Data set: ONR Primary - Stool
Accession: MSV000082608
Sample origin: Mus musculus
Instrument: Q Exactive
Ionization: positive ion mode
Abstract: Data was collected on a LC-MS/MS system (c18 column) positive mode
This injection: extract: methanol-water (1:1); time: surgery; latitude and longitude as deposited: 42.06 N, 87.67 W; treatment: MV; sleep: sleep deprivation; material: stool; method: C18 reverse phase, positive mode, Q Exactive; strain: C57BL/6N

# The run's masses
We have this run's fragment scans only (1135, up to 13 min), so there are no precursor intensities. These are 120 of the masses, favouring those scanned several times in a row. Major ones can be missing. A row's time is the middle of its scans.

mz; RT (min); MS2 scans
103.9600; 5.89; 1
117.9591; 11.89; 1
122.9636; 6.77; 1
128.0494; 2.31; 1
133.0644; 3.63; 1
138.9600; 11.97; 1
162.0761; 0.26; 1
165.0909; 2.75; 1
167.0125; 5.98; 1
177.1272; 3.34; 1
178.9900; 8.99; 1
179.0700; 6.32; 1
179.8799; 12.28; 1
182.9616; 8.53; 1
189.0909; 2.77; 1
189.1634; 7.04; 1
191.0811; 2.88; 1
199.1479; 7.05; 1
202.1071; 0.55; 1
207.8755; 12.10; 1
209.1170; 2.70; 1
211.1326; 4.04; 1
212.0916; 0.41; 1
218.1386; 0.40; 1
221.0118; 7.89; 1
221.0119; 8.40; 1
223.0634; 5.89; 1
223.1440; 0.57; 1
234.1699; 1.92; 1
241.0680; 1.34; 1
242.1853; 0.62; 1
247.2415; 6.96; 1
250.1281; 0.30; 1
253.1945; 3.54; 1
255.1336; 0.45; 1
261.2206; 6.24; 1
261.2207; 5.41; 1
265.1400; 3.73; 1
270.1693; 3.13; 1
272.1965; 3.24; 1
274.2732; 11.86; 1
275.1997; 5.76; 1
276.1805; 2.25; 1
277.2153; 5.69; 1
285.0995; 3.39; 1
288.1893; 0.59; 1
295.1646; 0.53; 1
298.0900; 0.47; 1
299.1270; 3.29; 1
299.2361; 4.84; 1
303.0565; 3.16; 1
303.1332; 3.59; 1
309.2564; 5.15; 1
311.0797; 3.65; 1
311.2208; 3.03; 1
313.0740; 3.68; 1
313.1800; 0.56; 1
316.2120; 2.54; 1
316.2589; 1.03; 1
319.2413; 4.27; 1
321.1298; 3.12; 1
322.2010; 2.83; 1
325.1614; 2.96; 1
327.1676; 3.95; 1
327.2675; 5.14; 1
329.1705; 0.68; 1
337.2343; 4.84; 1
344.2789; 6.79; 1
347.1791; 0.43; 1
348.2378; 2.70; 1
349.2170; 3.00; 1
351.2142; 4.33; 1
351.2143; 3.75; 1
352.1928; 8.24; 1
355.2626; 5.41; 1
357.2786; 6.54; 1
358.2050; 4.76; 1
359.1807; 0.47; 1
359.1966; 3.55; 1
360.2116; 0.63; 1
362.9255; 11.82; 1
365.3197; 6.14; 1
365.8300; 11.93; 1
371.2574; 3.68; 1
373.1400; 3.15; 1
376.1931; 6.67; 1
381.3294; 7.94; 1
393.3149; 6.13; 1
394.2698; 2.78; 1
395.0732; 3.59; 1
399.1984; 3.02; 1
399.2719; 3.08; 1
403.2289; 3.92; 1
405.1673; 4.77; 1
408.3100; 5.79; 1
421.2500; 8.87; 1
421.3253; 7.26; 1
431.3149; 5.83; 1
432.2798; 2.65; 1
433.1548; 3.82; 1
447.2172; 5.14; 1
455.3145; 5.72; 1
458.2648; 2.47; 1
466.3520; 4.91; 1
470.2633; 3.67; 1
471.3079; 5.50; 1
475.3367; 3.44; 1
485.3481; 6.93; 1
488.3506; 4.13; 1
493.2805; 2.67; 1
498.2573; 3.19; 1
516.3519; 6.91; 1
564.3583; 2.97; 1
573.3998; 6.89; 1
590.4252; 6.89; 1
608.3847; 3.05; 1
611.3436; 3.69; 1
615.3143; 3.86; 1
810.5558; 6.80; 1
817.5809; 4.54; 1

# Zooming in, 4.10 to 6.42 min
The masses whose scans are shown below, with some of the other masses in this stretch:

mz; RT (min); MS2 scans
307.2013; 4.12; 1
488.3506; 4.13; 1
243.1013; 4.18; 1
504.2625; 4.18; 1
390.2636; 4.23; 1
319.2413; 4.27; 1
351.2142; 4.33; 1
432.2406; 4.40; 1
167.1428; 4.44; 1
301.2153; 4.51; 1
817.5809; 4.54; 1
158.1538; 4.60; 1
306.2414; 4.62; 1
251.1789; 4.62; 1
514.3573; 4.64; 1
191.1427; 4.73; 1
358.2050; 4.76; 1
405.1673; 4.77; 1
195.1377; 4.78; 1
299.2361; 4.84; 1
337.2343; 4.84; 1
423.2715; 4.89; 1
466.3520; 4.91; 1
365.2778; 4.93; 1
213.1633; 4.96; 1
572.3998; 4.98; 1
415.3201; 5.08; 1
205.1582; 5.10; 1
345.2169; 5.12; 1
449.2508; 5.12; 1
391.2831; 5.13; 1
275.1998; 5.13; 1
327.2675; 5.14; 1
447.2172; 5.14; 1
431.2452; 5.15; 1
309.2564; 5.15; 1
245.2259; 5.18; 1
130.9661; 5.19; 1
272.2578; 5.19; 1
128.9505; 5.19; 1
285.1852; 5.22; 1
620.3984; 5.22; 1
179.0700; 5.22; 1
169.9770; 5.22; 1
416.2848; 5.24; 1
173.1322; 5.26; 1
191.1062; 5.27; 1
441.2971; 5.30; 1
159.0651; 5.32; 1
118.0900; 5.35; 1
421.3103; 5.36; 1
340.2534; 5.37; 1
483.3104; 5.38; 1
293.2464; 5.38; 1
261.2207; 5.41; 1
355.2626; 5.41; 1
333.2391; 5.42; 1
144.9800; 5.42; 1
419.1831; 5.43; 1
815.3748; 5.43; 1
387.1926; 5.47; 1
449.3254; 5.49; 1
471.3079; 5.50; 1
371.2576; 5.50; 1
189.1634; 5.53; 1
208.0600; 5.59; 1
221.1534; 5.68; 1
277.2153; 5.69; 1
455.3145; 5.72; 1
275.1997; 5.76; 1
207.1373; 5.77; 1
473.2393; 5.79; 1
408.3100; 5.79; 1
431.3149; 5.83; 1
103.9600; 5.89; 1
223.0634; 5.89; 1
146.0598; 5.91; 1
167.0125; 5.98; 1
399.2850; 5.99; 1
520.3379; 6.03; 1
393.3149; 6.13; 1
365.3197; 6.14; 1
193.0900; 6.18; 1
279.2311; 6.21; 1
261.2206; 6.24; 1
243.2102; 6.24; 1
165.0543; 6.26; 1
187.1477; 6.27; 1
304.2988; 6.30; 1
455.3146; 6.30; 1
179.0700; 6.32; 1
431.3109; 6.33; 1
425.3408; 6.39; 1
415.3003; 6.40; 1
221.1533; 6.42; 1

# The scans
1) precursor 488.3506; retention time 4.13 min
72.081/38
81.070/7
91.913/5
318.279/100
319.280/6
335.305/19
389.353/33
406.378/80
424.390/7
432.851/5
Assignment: By mass alone: 81.070 C6H9+, 72.081 C4H10N+. No formula scored well. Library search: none.

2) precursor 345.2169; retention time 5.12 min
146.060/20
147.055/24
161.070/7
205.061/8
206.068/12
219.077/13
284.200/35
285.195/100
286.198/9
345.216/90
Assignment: Ion C20H29N2O3+, likely [M+H]+ of C20H28N2O3; structure open.
Annotated peaks:
  345.216 C20H29N2O3+ (precursor)
  285.195 C18H25N2O+ (C2H4O2 lost)
  284.200 C19H26NO+ (CH3NO2 lost)
  219.077 C11H11N2O3+
  206.068 C10H10N2O3+•
  205.061 C10H9N2O3+
  161.070 C9H9N2O+
  147.055 C8H7N2O+
  146.060 C9H8NO+

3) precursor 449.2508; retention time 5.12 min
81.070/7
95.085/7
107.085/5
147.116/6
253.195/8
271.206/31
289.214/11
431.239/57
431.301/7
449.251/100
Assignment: Best ion formula, uncertain: C23H38NaO7+. Another ion of the same compound would help confirm this.
Annotated peaks:
  449.251 C23H38NaO7+ (precursor)
  431.239 C23H36NaO6+ (H2O lost)
  289.214 C17H30NaO2+
  271.206 C19H27O+
  147.116 C11H15+
  107.085 C8H11+
  95.085 C7H11+
  81.070 C6H9+

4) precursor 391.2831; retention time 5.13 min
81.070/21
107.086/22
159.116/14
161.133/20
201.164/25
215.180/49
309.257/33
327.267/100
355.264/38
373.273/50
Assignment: Ion C24H39O4+, likely [M+H]+ of C24H38O4; structure open. Likely class: Steroids and steroid derivatives.
Annotated peaks:
  373.273 C24H37O3+ (H2O lost)
  355.264 C24H35O2+ (2 H2O lost)
  327.267 C23H35O+ (CH2O2 + H2O lost)
  309.257 C23H33+
  215.180 C16H23+
  201.164 C15H21+
  161.133 C12H17+
  159.116 C12H15+
  107.086 C8H11+
  81.070 C6H9+

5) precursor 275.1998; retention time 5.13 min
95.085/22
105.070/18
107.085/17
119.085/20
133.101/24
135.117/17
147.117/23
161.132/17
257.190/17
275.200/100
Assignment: Losses from the precursor: H2O to 257.190. By mass alone: 161.132 C12H17+, 147.117 C11H15+, 135.117 C10H15+, 133.101 C10H13+, 119.085 C9H11+, 107.085 C8H11+, 105.070 C8H9+, 95.085 C7H11+. No formula scored well. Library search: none.

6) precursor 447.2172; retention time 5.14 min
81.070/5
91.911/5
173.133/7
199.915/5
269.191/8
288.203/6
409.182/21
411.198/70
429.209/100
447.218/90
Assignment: Losses from the precursor: 2 H2O to 411.198. By mass alone: 173.133 C13H17+. Tentative formulas, best first: C16H35N2O12+ 0.50. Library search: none.

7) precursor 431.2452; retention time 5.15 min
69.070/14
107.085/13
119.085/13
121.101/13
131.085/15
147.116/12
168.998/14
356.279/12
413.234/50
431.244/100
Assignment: Losses from the precursor: H2O to 413.234. By mass alone: 131.085 C10H11+, 121.101 C9H13+, 119.085 C9H11+, 107.085 C8H11+, 69.070 C5H9+. Tentative formulas, best first: C25H36ClN2O2+ 0.17. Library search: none.

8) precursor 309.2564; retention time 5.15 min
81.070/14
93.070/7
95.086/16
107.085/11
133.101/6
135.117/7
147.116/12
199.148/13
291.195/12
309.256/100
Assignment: Best ion formula, uncertain: C23H33+. This scan alone may not settle the call.
Annotated peaks:
  309.256 C23H33+ (precursor)
  199.148 C15H19+
  147.116 C11H15+
  135.117 C10H15+
  133.101 C10H13+
  107.085 C8H11+
  95.086 C7H11+
  93.070 C7H9+
  81.070 C6H9+

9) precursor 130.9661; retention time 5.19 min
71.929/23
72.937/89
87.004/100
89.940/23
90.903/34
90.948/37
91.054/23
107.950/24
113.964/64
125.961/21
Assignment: Likely inorganic or metal-containing ion.

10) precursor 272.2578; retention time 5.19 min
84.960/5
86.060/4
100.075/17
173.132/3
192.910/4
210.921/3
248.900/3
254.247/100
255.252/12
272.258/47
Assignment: Ion C16H34NO2+, likely [M+H]+ of C16H33NO2; structure open.
Chance of each structure for C16H33NO2 [M+H]+:
  CCCCCCCCCCCCN1CCOC(O)C1 (in silico), p=11%
  other, p=89%
Annotated peaks:
  272.258 C16H34NO2+ (precursor)
  254.247 C16H32NO+ (H2O lost)
  100.075 C5H10NO+
  86.060 C4H8NO+

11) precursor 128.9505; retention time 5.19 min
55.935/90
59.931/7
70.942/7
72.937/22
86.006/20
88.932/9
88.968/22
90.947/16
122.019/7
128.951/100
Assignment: Likely inorganic or metal-containing ion.

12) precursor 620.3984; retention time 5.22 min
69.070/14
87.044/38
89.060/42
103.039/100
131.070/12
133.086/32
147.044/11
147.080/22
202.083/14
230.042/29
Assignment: Ion C31H58NO11+, likely [M+NH4]+ of C31H54O11; structure open.
Chance of each structure for C31H54O11 [M+NH4]+:
  O=C(O)COCCOCCOCCOCCOCCOCCOCCOc1ccc(CCCCCCCCCO)cc1 (in silico), p=15%
  other, p=85%
Annotated peaks:
  230.042 C9H10O7+•
  147.080 C10H11O+
  147.044 C9H7O2+
  133.086 C6H13O3+
  131.070 C6H11O3+
  103.039 C4H7O3+
  89.060 C4H9O2+
  87.044 C4H7O2+
  69.070 C5H9+

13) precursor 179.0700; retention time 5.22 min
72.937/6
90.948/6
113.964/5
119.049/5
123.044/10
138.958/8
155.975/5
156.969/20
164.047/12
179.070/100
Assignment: Best ion formula, uncertain: C10H11O3+. Another ion of the same compound would help confirm this.

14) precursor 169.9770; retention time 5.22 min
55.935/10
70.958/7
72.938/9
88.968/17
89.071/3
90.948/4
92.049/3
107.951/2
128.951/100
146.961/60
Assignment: Likely inorganic or metal-containing ion.

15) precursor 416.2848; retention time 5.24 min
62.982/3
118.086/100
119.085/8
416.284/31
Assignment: By mass alone: 119.085 C9H11+, 118.086 C5H12NO2+. No formula scored well. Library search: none.

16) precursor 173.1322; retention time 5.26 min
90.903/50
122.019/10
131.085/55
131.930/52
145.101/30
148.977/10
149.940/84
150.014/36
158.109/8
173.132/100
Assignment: Best ion formula, uncertain: C13H17+. Much of the strong signal is not assigned to this ion.

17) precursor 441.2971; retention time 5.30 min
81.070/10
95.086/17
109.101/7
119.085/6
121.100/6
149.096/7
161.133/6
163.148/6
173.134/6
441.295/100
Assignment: Best ion formula, uncertain: C26H42NaO4+.
Annotated peaks:
  441.295 C26H42NaO4+ (precursor)
  163.148 C12H19+
  161.133 C12H17+
  149.096 C10H13O+
  121.100 C9H13+
  119.085 C9H11+
  109.101 C8H13+
  95.086 C7H11+
  81.070 C6H9+

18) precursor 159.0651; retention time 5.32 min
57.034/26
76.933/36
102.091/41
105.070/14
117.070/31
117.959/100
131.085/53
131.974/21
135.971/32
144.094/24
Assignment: Likely inorganic or metal-containing ion. This scan alone may not settle the call.

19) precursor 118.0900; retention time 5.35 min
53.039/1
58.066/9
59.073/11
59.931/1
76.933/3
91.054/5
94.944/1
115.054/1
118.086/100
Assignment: No formula scored well. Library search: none.

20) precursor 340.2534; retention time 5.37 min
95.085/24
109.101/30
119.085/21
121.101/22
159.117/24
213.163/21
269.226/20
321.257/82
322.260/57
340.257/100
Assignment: By mass alone: 121.101 C9H13+, 119.085 C9H11+, 109.101 C8H13+, 95.085 C7H11+. No formula scored well. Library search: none.

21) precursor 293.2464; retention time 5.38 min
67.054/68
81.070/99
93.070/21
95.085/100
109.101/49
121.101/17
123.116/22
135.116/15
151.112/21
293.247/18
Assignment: A weak lead: FA 18:3 methyl ester, C19H32O2, [M+H]+.
Annotated peaks:
  293.247 C19H33O2+ (precursor)
  151.112 C10H15O+
  135.116 C10H15+
  123.116 C9H15+
  121.101 C9H13+
  109.101 C8H13+
  95.085 C7H11+
  93.070 C7H9+
  81.070 C6H9+
  67.054 C5H7+

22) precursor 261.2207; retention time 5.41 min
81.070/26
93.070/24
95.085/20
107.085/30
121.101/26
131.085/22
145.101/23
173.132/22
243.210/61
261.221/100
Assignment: A weak lead: FA 18:3, C18H30O2, [M+H-H2O]+.
Annotated peaks:
  261.221 C18H29O+ (precursor)
  243.210 C18H27+ (H2O lost)
  173.132 C13H17+ (C5H12O lost)
  145.101 C11H13+
  131.085 C10H11+
  121.101 C9H13+
  107.085 C8H11+
  95.085 C7H11+
  93.070 C7H9+
  81.070 C6H9+

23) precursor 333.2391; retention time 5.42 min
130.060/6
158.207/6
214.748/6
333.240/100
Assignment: Best ion formula, uncertain: C19H34NaO3+. This scan alone may not settle the call.

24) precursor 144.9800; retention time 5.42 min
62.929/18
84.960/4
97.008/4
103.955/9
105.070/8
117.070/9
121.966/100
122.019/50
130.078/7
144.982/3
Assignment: Likely inorganic or metal-containing ion.

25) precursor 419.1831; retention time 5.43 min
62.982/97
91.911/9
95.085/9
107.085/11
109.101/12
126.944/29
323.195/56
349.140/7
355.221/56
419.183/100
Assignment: By mass alone: 109.101 C8H13+, 107.085 C8H11+, 95.085 C7H11+. No formula scored well. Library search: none.

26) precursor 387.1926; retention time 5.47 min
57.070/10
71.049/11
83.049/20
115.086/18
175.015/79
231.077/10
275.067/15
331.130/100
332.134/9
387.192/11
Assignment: Best ion formula, uncertain: C19H32O6P+.
Chance of each structure for C19H31O6P [M+H]+:
  CC(C)(C)c1ccc(OP2(=O)OCC(CO)(CO)CO2)c(C(C)(C)C)c1 (in silico), p=18%
  other, p=82%
Annotated peaks:
  387.192 C19H32O6P+ (precursor)
  331.130 C15H24O6P+ (C4H8 lost)
  275.067 C11H16O6P+
  231.077 C10H16O4P+
  175.015 C6H8O4P+
  83.049 C5H7O+
  71.049 C4H7O+
  57.070 C4H9+

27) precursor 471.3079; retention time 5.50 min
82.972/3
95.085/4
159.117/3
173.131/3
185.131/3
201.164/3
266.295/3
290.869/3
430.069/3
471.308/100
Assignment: Best ion formula, uncertain: C29H43O5+. This scan alone may not settle the call.

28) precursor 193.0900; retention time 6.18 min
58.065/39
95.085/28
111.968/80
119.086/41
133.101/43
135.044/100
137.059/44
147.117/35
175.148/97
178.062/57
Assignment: By mass alone: 147.117 C11H15+, 133.101 C10H13+, 119.086 C9H11+. No formula scored well. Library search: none.

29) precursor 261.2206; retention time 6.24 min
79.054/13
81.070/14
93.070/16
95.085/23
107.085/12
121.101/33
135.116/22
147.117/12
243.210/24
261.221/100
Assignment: Composition C18H29O+; not identified further.
Annotated peaks:
  261.221 C18H29O+ (precursor)
  243.210 C18H27+ (H2O lost)
  147.117 C11H15+
  135.116 C10H15+
  121.101 C9H13+
  107.085 C8H11+
  95.085 C7H11+
  93.070 C7H9+
  81.070 C6H9+
  79.054 C6H7+

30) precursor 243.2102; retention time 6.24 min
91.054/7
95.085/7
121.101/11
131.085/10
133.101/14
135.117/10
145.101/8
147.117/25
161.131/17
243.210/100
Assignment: Composition C18H27+; not identified further.
Annotated peaks:
  243.210 C18H27+ (precursor)
  161.131 C12H17+ (C6H10 lost)
  147.117 C11H15+ (C7H12 lost)
  145.101 C11H13+ (C7H14 lost)
  135.117 C10H15+
  133.101 C10H13+
  131.085 C10H11+
  121.101 C9H13+
  95.085 C7H11+
  91.054 C7H7+

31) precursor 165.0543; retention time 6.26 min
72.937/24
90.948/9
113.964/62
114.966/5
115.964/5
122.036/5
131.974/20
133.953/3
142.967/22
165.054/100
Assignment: Best ion formula, uncertain: C9H9O3+. Much of the strong signal is not assigned to this ion.

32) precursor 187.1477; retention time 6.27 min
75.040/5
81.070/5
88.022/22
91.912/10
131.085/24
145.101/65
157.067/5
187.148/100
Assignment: Composition C14H19+; not identified further.
Annotated peaks:
  187.148 C14H19+ (precursor)
  145.101 C11H13+ (C3H6 lost)
  131.085 C10H11+ (C4H8 lost)
  81.070 C6H9+

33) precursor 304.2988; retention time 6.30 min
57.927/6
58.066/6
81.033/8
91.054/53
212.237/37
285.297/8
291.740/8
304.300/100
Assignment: Composition C21H38N+; not identified further. Likely class: Benzene and substituted derivatives.
Annotated peaks:
  304.300 C21H38N+ (precursor)
  212.237 C14H30N+ (C7H8 lost)
  91.054 C7H7+
  58.066 C3H8N+

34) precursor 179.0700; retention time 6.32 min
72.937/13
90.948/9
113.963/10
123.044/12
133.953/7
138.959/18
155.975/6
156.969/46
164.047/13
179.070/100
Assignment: Best ion formula, uncertain: C10H11O3+. May be an in-source fragment.

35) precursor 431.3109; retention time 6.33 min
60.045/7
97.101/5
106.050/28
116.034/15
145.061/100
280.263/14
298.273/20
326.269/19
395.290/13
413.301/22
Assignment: Ion C22H43N2O6+, likely [M+H]+ of C22H42N2O6; structure open. Likely class: Carboxylic acids and derivatives.
Annotated peaks:
  413.301 C22H41N2O5+ (H2O lost)
  395.290 C22H39N2O4+ (2 H2O lost)
  326.269 C19H36NO3+
  298.273 C18H36NO2+
  280.263 C18H34NO+
  145.061 C5H9N2O3+
  116.034 C4H6NO3+
  106.050 C3H8NO3+
  97.101 C7H13+
  60.045 C2H6NO+

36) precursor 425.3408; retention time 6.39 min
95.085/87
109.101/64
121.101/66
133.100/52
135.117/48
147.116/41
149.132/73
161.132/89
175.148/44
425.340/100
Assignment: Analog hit: a known compound | CC(=CCCC(C)C1CCC2(C)C3=CCC4C(C)(C)C(=O)CCC4(C)C3CCC12C)C(=O)O | [M+H]+ | delta -30.0106 | -CH2O. So [M+H]+ of C29H44O2. The scaffold is a hypothesis.
Annotated peaks:
  425.340 C29H45O2+ (precursor)
  175.148 C13H19+
  161.132 C12H17+
  149.132 C11H17+
  147.116 C11H15+
  135.117 C10H15+
  133.100 C10H13+
  121.101 C9H13+
  109.101 C8H13+
  95.085 C7H11+

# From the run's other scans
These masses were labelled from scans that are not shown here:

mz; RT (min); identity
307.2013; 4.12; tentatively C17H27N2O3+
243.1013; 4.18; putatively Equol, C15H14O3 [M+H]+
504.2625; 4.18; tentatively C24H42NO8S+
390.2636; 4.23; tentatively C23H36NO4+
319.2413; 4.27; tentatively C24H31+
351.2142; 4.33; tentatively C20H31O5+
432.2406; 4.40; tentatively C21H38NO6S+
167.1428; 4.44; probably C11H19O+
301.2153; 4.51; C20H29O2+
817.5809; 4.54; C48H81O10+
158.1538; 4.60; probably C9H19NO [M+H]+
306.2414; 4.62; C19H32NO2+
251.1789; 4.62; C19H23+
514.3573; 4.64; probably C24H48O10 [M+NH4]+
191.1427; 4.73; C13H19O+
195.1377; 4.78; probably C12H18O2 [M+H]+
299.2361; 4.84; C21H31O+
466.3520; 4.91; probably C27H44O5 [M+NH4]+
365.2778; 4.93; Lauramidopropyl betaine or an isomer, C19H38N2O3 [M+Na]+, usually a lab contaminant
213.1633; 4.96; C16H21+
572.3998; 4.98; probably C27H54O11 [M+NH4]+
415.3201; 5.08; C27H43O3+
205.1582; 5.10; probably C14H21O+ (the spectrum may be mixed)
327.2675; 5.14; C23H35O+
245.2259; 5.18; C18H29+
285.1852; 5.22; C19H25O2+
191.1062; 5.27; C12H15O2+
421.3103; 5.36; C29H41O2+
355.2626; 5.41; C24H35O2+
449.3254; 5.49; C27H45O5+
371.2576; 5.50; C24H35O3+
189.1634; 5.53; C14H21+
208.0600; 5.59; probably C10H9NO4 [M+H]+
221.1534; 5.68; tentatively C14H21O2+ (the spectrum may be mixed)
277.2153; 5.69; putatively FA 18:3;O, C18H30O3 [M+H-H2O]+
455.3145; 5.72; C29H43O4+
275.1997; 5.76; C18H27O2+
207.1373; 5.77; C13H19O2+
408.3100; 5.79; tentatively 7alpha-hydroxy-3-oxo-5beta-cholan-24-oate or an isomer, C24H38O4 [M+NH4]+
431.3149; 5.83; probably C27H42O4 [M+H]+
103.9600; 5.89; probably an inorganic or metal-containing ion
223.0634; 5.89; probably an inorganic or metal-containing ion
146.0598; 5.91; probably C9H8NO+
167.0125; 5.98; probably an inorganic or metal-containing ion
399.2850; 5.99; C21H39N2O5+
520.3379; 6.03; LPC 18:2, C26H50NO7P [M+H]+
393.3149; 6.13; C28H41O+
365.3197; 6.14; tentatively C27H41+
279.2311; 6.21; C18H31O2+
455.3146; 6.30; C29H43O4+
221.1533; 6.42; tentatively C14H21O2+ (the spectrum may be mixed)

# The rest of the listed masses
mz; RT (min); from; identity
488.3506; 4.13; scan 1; not assigned
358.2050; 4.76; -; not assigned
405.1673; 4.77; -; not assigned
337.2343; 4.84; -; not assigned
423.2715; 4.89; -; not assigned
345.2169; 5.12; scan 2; probably C20H28N2O3 [M+H]+
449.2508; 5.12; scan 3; tentatively C23H38NaO7+
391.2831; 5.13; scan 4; probably C24H38O4 [M+H]+
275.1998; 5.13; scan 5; not assigned
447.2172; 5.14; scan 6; not assigned
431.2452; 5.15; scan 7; not assigned
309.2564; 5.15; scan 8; tentatively C23H33+
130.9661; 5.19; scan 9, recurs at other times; probably an inorganic or metal-containing ion (perhaps background, or a peak's tail)
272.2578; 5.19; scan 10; probably C16H33NO2 [M+H]+
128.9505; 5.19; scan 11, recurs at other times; probably an inorganic or metal-containing ion (perhaps background, or a peak's tail)
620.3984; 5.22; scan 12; probably C31H54O11 [M+NH4]+
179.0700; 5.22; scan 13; tentatively C10H11O3+
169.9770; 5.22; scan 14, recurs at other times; probably an inorganic or metal-containing ion (perhaps background, or a peak's tail)
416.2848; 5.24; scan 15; not assigned
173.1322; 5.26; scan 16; tentatively C13H17+ (the spectrum may be mixed)
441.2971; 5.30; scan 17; tentatively C26H42NaO4+
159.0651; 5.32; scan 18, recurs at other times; probably an inorganic or metal-containing ion (perhaps background, or a peak's tail)
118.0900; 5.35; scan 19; not assigned
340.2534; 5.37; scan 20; not assigned
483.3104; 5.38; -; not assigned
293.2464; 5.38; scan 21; tentatively FA 18:3 methyl ester, C19H32O2 [M+H]+
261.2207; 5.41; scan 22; tentatively FA 18:3, C18H30O2 [M+H-H2O]+
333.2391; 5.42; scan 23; tentatively C19H34NaO3+
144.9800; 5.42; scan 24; probably an inorganic or metal-containing ion
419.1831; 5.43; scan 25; not assigned
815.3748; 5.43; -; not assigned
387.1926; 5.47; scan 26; tentatively C19H32O6P+
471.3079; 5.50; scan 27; tentatively C29H43O5+
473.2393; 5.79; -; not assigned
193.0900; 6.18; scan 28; not assigned
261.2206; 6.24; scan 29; C18H29O+
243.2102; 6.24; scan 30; C18H27+
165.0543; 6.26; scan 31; tentatively C9H9O3+ (the spectrum may be mixed)
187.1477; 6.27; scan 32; C14H19+
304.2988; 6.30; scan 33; C21H38N+
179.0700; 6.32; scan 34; tentatively C10H11O3+
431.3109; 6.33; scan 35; probably C22H42N2O6 [M+H]+
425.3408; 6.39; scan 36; probably C29H44O2 [M+H]+
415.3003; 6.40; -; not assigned